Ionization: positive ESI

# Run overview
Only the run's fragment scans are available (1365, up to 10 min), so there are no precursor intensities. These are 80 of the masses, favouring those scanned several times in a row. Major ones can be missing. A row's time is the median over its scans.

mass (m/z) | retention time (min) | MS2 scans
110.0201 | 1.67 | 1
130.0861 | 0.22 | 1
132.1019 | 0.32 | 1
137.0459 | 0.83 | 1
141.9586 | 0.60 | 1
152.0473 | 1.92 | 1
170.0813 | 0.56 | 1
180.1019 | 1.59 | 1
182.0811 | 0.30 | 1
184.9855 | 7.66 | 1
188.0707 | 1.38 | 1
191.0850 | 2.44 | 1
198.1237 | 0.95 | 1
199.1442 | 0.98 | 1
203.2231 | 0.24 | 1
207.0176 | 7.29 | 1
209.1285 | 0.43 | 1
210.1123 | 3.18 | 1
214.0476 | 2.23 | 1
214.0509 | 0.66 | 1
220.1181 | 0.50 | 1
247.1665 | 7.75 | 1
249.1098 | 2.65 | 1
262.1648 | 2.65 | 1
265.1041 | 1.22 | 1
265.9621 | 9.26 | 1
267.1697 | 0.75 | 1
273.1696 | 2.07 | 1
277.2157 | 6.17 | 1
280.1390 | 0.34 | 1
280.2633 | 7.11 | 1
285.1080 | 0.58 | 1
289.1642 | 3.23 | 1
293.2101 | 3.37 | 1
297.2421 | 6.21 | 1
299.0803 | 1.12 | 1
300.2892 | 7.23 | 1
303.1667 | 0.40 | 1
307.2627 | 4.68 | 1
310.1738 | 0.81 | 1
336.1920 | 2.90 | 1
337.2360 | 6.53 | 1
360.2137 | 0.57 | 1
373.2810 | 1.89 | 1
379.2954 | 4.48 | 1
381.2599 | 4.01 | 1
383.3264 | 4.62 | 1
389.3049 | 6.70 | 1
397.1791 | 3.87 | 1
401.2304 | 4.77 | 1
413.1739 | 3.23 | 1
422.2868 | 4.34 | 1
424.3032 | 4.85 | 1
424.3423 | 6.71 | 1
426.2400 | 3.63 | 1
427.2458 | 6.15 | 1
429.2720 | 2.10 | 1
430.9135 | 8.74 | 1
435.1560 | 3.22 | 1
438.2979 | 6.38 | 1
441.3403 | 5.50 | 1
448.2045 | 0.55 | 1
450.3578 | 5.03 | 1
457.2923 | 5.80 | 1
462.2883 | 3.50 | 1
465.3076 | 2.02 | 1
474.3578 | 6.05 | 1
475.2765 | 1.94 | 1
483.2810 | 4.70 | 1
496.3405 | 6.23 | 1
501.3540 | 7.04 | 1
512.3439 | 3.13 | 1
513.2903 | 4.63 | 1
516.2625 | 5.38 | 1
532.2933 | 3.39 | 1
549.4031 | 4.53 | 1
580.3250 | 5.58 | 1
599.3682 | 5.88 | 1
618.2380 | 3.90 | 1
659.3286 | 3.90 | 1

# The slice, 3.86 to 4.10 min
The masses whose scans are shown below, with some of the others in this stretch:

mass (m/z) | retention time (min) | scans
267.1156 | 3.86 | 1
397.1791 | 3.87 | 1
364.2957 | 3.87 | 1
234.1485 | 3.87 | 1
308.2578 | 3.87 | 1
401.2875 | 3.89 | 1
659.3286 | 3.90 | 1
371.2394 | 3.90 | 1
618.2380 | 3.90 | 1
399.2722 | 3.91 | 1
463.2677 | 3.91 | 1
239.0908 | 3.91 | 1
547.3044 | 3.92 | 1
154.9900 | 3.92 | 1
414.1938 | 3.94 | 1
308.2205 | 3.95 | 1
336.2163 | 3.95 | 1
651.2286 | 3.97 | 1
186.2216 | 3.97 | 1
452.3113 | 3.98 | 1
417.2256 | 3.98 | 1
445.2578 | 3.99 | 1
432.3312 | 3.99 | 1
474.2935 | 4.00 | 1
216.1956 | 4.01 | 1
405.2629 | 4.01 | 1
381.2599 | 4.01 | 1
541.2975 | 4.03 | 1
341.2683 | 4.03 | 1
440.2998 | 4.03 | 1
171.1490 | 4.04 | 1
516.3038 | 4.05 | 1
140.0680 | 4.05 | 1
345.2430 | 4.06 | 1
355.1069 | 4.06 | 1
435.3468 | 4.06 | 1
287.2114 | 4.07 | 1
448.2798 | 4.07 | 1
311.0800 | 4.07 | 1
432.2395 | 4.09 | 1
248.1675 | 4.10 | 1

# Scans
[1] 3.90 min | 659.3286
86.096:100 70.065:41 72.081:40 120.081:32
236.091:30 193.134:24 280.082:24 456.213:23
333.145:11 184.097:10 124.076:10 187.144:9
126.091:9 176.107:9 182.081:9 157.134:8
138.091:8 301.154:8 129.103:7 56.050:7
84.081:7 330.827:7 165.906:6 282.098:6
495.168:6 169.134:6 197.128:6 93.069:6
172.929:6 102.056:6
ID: Low-mass fragments fit 129.103 C6H13N2O+, 120.081 C8H10N+, 102.056 C4H8NO2+, 93.069 C7H9+, 86.096 C5H12N+, 84.081 C5H10N+, 72.081 C4H10N+, 70.065 C4H8N+, 56.050 C3H6N+. Possible markers: 120.081 (phenylalanine immonium), 86.096 (leucine or isoleucine immonium), 70.065 (proline immonium). No formula scored well. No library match.

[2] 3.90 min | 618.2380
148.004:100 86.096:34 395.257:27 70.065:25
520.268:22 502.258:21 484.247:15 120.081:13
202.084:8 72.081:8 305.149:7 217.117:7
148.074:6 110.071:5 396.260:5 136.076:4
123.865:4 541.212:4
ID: C26H45NNaO10S2+; most likely C26H45NO10S2 as [M+Na]+. No structure assigned. Estimated probability 0.97.
Ranked candidates for C26H45NO10S2 [M+Na]+: CC(CCC(=O)NCCS(=O)(=O)O)C1CCC2C3C(OS(=O)(=O)O)CC4CC(O)CCC4(C)C3CC(O)C12C, p=10%; 3-Sulfocholyltaurine, CC(CCC(=O)NCCS(=O)(=O)O)C1CCC2C3C(O)CC4CC(OS(=O)(=O)O)CCC4(C)C3CC(O)C12C, p=9%; CC(CCC(=O)NCCS(=O)(=O)O)C1CCC2C3C(OS(=O)(=O)O)C(O)C4CC(O)CCC4(C)C3CCC12C, p=6%; something else, p=75%
Annotated peaks: 70.065 C4H8N+; 72.081 C4H10N+; 86.096 C5H12N+; 120.081 C8H10N+; 136.076 C8H10NO+; 148.074 C7H11NNaO+; 202.084 C10H13NNaO2+

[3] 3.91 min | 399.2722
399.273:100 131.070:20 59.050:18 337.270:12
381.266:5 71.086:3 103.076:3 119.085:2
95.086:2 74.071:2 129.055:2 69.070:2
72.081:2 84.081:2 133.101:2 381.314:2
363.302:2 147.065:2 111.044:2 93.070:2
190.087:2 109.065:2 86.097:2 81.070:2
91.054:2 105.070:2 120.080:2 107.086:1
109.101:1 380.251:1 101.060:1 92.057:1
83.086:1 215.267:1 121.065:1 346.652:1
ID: Low-mass fragments fit 133.101 C10H13+, 120.080 C8H10N+, 119.085 C9H11+, 109.101 C8H13+, 109.065 C7H9O+, 107.086 C8H11+, 105.070 C8H9+, 103.076 C5H11O2+, 101.060 C5H9O2+, 95.086 C7H11+, 93.070 C7H9+, 91.054 C7H7+, 86.097 C5H12N+, 84.081 C5H10N+, 83.086 C6H11+, 81.070 C6H9+, 74.071 C2H8N3+, 72.081 C4H10N+, 71.086 C5H11+, 69.070 C5H9+, 59.050 C3H7O+. No formula scored well. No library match.

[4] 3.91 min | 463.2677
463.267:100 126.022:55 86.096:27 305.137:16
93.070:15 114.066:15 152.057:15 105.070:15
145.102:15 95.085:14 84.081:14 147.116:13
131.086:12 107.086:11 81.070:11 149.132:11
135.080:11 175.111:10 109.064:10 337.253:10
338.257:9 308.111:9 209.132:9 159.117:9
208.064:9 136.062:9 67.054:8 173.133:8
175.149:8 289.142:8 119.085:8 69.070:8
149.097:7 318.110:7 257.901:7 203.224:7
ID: Low-mass fragments fit 173.133 C13H17+, 159.117 C12H15+, 147.116 C11H15+, 145.102 C11H13+, 131.086 C10H11+, 119.085 C9H11+, 107.086 C8H11+, 105.070 C8H9+, 95.085 C7H11+, 93.070 C7H9+, 86.096 C5H12N+, 84.081 C5H10N+, 81.070 C6H9+, 69.070 C5H9+, 67.054 C5H7+. Possible markers: 86.096 (leucine or isoleucine immonium), 84.081 (lysine or pipecolate immonium). No formula scored well. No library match.

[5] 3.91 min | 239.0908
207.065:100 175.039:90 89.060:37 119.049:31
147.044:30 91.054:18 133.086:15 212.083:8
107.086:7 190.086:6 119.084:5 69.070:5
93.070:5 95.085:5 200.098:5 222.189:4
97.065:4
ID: [M+H]+ of C12H14O5, probably Methyl sinapate, COC(=O)C=Cc1cc(OC)c(O)c(OC)c1. Estimated probability 0.73. Class: Cinnamic acids and derivatives.
Ranked candidates for C12H14O5 [M+H]+: Methyl sinapate, COC(=O)C=Cc1cc(OC)c(O)c(OC)c1, p=73%; methyl 5-hydroxy-4-methoxy-2-(1-methoxyethenyl)benzoate, C=C(OC)c1cc(OC)c(O)cc1C(=O)OC, p=7%; something else, p=20%
Annotated peaks: 69.070 C5H9+; 89.060 C4H9O2+; 91.054 C7H7+ benzyl/tropylium; 93.070 C7H9+; 95.085 C7H11+; 97.065 C6H9O+; 107.086 C8H11+; 119.049 C8H7O+; 147.044 C9H7O2+ coumaroyl acylium; 175.039 C10H7O3+; 207.065 C11H11O4+ loss of CH4O

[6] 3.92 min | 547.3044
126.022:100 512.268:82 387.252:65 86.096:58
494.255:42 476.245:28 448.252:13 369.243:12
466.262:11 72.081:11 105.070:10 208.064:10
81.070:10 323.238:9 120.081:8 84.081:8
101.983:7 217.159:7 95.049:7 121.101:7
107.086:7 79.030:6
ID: C26H47N2O8S+; most likely C26H43NO8S as [M+NH4]+. No structure assigned. Estimated probability 0.82.
Annotated peaks: 72.081 C4H10N+; 79.030 C4H3N2+; 81.070 C6H9+; 84.081 C5H10N+; 86.096 C5H12N+; 95.049 C6H7O+; 105.070 C8H9+; 107.086 C8H11+; 120.081 C8H10N+; 121.101 C9H13+; 126.022 C2H8NO3S+; 208.064 C7H14NO4S+; 217.159 C15H21O+; 387.252 C24H35O4+; 448.252 C25H38NO4S+; 466.262 C25H40NO5S+; 476.245 C26H38NO5S+; 494.255 C26H40NO6S+ loss of 2 H2O + NH3; 512.268 C26H42NO7S+ loss of H2O + NH3

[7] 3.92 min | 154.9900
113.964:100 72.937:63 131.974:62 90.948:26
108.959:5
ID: Reads as inorganic or metal-containing ion. Estimated probability 0.80.

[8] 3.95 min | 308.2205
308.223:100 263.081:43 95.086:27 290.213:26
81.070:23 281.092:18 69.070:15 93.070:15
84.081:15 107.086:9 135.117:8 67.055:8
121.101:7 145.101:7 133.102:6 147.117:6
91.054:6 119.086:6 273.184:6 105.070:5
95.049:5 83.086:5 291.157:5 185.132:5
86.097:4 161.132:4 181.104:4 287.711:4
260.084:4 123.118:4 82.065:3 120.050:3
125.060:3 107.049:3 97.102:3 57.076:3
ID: Composition C18H30NO3+; not identified further. Estimated probability 0.99.
Annotated peaks: 67.055 C5H7+; 69.070 C5H9+; 81.070 C6H9+; 83.086 C6H11+; 91.054 C7H7+; 93.070 C7H9+; 95.049 C6H7O+; 95.086 C7H11+; 97.102 C7H13+; 105.070 C8H9+; 107.049 C7H7O+; 107.086 C8H11+; 119.086 C9H11+; 121.101 C9H13+; 123.118 C9H15+; 125.060 C7H9O2+; 133.102 C10H13+; 135.117 C10H15+; 145.101 C11H13+; 147.117 C11H15+; 161.132 C12H17+; 273.184 C18H25O2+ loss of H2O + NH3; 290.213 C18H28NO2+ loss of H2O; 308.223 C18H30NO3+ (precursor)

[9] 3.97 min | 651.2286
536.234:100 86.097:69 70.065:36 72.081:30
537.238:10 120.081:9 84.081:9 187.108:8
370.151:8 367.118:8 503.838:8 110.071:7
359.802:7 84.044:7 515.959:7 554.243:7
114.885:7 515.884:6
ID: Low-mass fragments fit 120.081 C8H10N+, 110.071 C5H8N3+, 86.097 C5H12N+, 84.081 C5H10N+, 84.044 C4H6NO+, 72.081 C4H10N+, 70.065 C4H8N+. Possible markers: 86.097 (leucine or isoleucine immonium), 70.065 (proline immonium). No formula scored well. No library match.

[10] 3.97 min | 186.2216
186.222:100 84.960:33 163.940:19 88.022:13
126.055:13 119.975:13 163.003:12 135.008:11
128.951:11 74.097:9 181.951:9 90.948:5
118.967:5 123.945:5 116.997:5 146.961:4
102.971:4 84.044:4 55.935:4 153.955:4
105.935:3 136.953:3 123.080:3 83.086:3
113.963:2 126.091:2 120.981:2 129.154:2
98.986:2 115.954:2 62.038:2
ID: Tentative composition C12H28N+. The call may need more than this one scan. Some main peaks are unassigned, so the spectrum may be mixed.

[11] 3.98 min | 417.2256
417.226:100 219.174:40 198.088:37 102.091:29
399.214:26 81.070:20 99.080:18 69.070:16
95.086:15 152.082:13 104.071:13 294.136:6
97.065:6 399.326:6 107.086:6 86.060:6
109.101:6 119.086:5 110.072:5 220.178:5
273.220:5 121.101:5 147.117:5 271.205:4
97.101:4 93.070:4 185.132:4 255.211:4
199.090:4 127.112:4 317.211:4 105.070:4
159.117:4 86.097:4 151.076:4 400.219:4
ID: C22H34NaO6+; most likely C22H34O6 as [M+Na]+. No structure assigned. Estimated probability 0.77.
Annotated peaks: 69.070 C5H9+; 81.070 C6H9+; 93.070 C7H9+; 95.086 C7H11+; 97.065 C6H9O+; 97.101 C7H13+; 99.080 C6H11O+; 105.070 C8H9+; 107.086 C8H11+; 109.101 C8H13+; 119.086 C9H11+; 121.101 C9H13+; 127.112 C8H15O+; 147.117 C11H15+; 151.076 C9H11O2+; 159.117 C12H15+; 185.132 C14H17+; 219.174 C15H23O+; 255.211 C19H27+; 271.205 C19H27O+; 399.214 C22H32NaO5+ loss of H2O; 417.226 C22H34NaO6+ (precursor)

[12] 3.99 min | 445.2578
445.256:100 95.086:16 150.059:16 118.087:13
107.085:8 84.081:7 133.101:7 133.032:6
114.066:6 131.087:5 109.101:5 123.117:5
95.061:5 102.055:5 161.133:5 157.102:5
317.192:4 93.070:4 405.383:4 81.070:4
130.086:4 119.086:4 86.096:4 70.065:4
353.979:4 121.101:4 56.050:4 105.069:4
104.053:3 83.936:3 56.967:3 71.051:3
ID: Low-mass fragments fit 161.133 C12H17+, 133.101 C10H13+, 123.117 C9H15+, 121.101 C9H13+, 119.086 C9H11+, 118.087 C5H12NO2+, 114.066 C4H8N3O+, 109.101 C8H13+, 107.085 C8H11+, 105.069 C8H9+, 102.055 C4H8NO2+, 95.086 C7H11+, 95.061 C5H7N2+, 93.070 C7H9+, 86.096 C5H12N+, 84.081 C5H10N+, 81.070 C6H9+, 70.065 C4H8N+, 56.050 C3H6N+. Possible markers: 86.096 (leucine or isoleucine immonium), 84.081 (lysine or pipecolate immonium), 70.065 (proline immonium). No formula scored well. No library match.

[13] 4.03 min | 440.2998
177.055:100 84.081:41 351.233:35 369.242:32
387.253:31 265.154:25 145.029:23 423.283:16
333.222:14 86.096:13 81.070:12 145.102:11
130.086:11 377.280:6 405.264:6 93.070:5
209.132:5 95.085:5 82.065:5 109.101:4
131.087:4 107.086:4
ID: Tentative composition C24H42NO6+. Estimated probability 0.74.
Annotated peaks: 81.070 C6H9+; 93.070 C7H9+; 95.085 C7H11+; 107.086 C8H11+; 109.101 C8H13+; 145.029 C9H5O2+; 145.102 C11H13+; 177.055 C10H9O3+; 209.132 C16H17+; 351.233 C24H31O2+; 369.242 C24H33O3+; 387.253 C24H35O4+ loss of 2 H2O + NH3; 405.264 C24H37O5+ loss of H2O + NH3

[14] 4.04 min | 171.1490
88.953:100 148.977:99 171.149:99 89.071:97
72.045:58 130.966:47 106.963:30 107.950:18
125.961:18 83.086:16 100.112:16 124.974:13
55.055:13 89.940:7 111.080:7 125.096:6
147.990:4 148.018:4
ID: C9H19N2O+; most likely C9H18N2O as [M+H]+. No structure assigned. Some main peaks are unassigned, so the spectrum may be mixed.

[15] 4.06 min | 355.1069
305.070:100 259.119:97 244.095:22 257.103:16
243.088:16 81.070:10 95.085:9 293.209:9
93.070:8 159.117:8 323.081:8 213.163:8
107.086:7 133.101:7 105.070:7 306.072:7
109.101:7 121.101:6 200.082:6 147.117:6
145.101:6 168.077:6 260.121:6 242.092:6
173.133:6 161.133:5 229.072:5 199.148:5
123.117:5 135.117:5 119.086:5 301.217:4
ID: C14H19N4O5S+; most likely C14H18N4O5S as [M+H]+. No structure assigned. Estimated probability 0.83.
Annotated peaks: 81.070 C6H9+; 93.070 C7H9+; 95.085 C7H11+; 105.070 C8H9+; 107.086 C8H11+; 109.101 C8H13+; 119.086 C9H11+; 121.101 C9H13+; 123.117 C9H15+; 133.101 C10H13+; 135.117 C10H15+; 145.101 C11H13+; 147.117 C11H15+; 159.117 C12H15+; 161.133 C12H17+; 168.077 C7H10N3O2+; 200.082 C11H10N3O+; 229.072 C11H9N4O2+; 242.092 C13H12N3O2+; 243.088 C12H11N4O2+; 244.095 C12H12N4O2+•; 257.103 C13H13N4O2+; 259.119 C13H15N4O2+ loss of CH4O3S; 305.070 C13H13N4O3S+; 323.081 C13H15N4O4S+ loss of CH4O

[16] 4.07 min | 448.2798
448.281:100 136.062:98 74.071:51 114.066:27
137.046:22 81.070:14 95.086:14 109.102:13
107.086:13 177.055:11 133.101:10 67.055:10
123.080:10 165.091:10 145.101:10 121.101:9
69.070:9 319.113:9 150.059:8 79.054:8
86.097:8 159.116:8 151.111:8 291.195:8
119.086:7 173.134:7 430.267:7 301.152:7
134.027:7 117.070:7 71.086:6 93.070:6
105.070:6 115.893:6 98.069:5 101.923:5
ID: Low-mass fragments fit 159.116 C12H15+, 145.101 C11H13+, 133.101 C10H13+, 121.101 C9H13+, 119.086 C9H11+, 117.070 C9H9+, 109.102 C8H13+, 107.086 C8H11+, 105.070 C8H9+, 95.086 C7H11+, 93.070 C7H9+, 86.097 C5H12N+, 81.070 C6H9+, 79.054 C6H7+, 74.071 C2H8N3+, 71.086 C5H11+, 69.070 C5H9+, 67.055 C5H7+. No formula scored well. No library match.

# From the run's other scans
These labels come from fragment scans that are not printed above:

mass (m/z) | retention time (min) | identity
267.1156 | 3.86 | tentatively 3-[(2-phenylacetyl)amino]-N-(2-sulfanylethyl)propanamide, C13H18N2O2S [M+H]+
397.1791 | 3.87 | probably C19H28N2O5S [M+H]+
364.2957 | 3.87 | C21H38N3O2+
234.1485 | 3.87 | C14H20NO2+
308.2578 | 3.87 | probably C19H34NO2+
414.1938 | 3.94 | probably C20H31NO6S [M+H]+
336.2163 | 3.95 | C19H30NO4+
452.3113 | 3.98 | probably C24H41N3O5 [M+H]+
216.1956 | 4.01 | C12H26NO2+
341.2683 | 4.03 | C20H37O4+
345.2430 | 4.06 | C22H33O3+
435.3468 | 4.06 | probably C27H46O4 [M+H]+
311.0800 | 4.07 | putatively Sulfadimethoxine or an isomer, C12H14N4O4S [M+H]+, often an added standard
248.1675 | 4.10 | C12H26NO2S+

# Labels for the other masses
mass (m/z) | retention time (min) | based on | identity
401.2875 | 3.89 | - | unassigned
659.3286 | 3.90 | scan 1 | unassigned
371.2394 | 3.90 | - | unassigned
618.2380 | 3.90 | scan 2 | probably C26H45NO10S2 [M+Na]+
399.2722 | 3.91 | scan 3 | unassigned
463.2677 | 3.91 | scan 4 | unassigned
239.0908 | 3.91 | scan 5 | likely Methyl sinapate, C12H14O5 [M+H]+
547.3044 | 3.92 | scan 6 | probably C26H43NO8S [M+NH4]+
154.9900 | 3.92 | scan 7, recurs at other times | probably an inorganic or metal-containing ion (perhaps background, or a peak's tail)
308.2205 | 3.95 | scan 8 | C18H30NO3+
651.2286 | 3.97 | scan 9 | unassigned
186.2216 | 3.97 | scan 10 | tentatively C12H28N+ (the spectrum may be mixed)
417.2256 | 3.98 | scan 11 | probably C22H34O6 [M+Na]+
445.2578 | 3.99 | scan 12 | unassigned
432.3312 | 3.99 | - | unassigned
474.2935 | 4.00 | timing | probably [M+Na]+ of the molecule that gives 452.3113 (C24H41N3O5)
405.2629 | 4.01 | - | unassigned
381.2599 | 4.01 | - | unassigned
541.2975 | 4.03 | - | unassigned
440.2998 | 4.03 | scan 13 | tentatively C24H42NO6+
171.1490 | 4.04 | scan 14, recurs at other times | probably C9H18N2O [M+H]+ (the spectrum may be mixed) (perhaps background, or a peak's tail)
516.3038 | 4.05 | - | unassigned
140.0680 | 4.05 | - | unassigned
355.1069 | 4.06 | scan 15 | probably C14H18N4O5S [M+H]+
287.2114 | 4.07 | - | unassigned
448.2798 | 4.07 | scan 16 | unassigned
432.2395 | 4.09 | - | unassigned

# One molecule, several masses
- At 3.98 min, 2 masses probably come from one molecule, C24H41N3O5: 452.3113 [M+H]+ and 474.2935 [M+Na]+.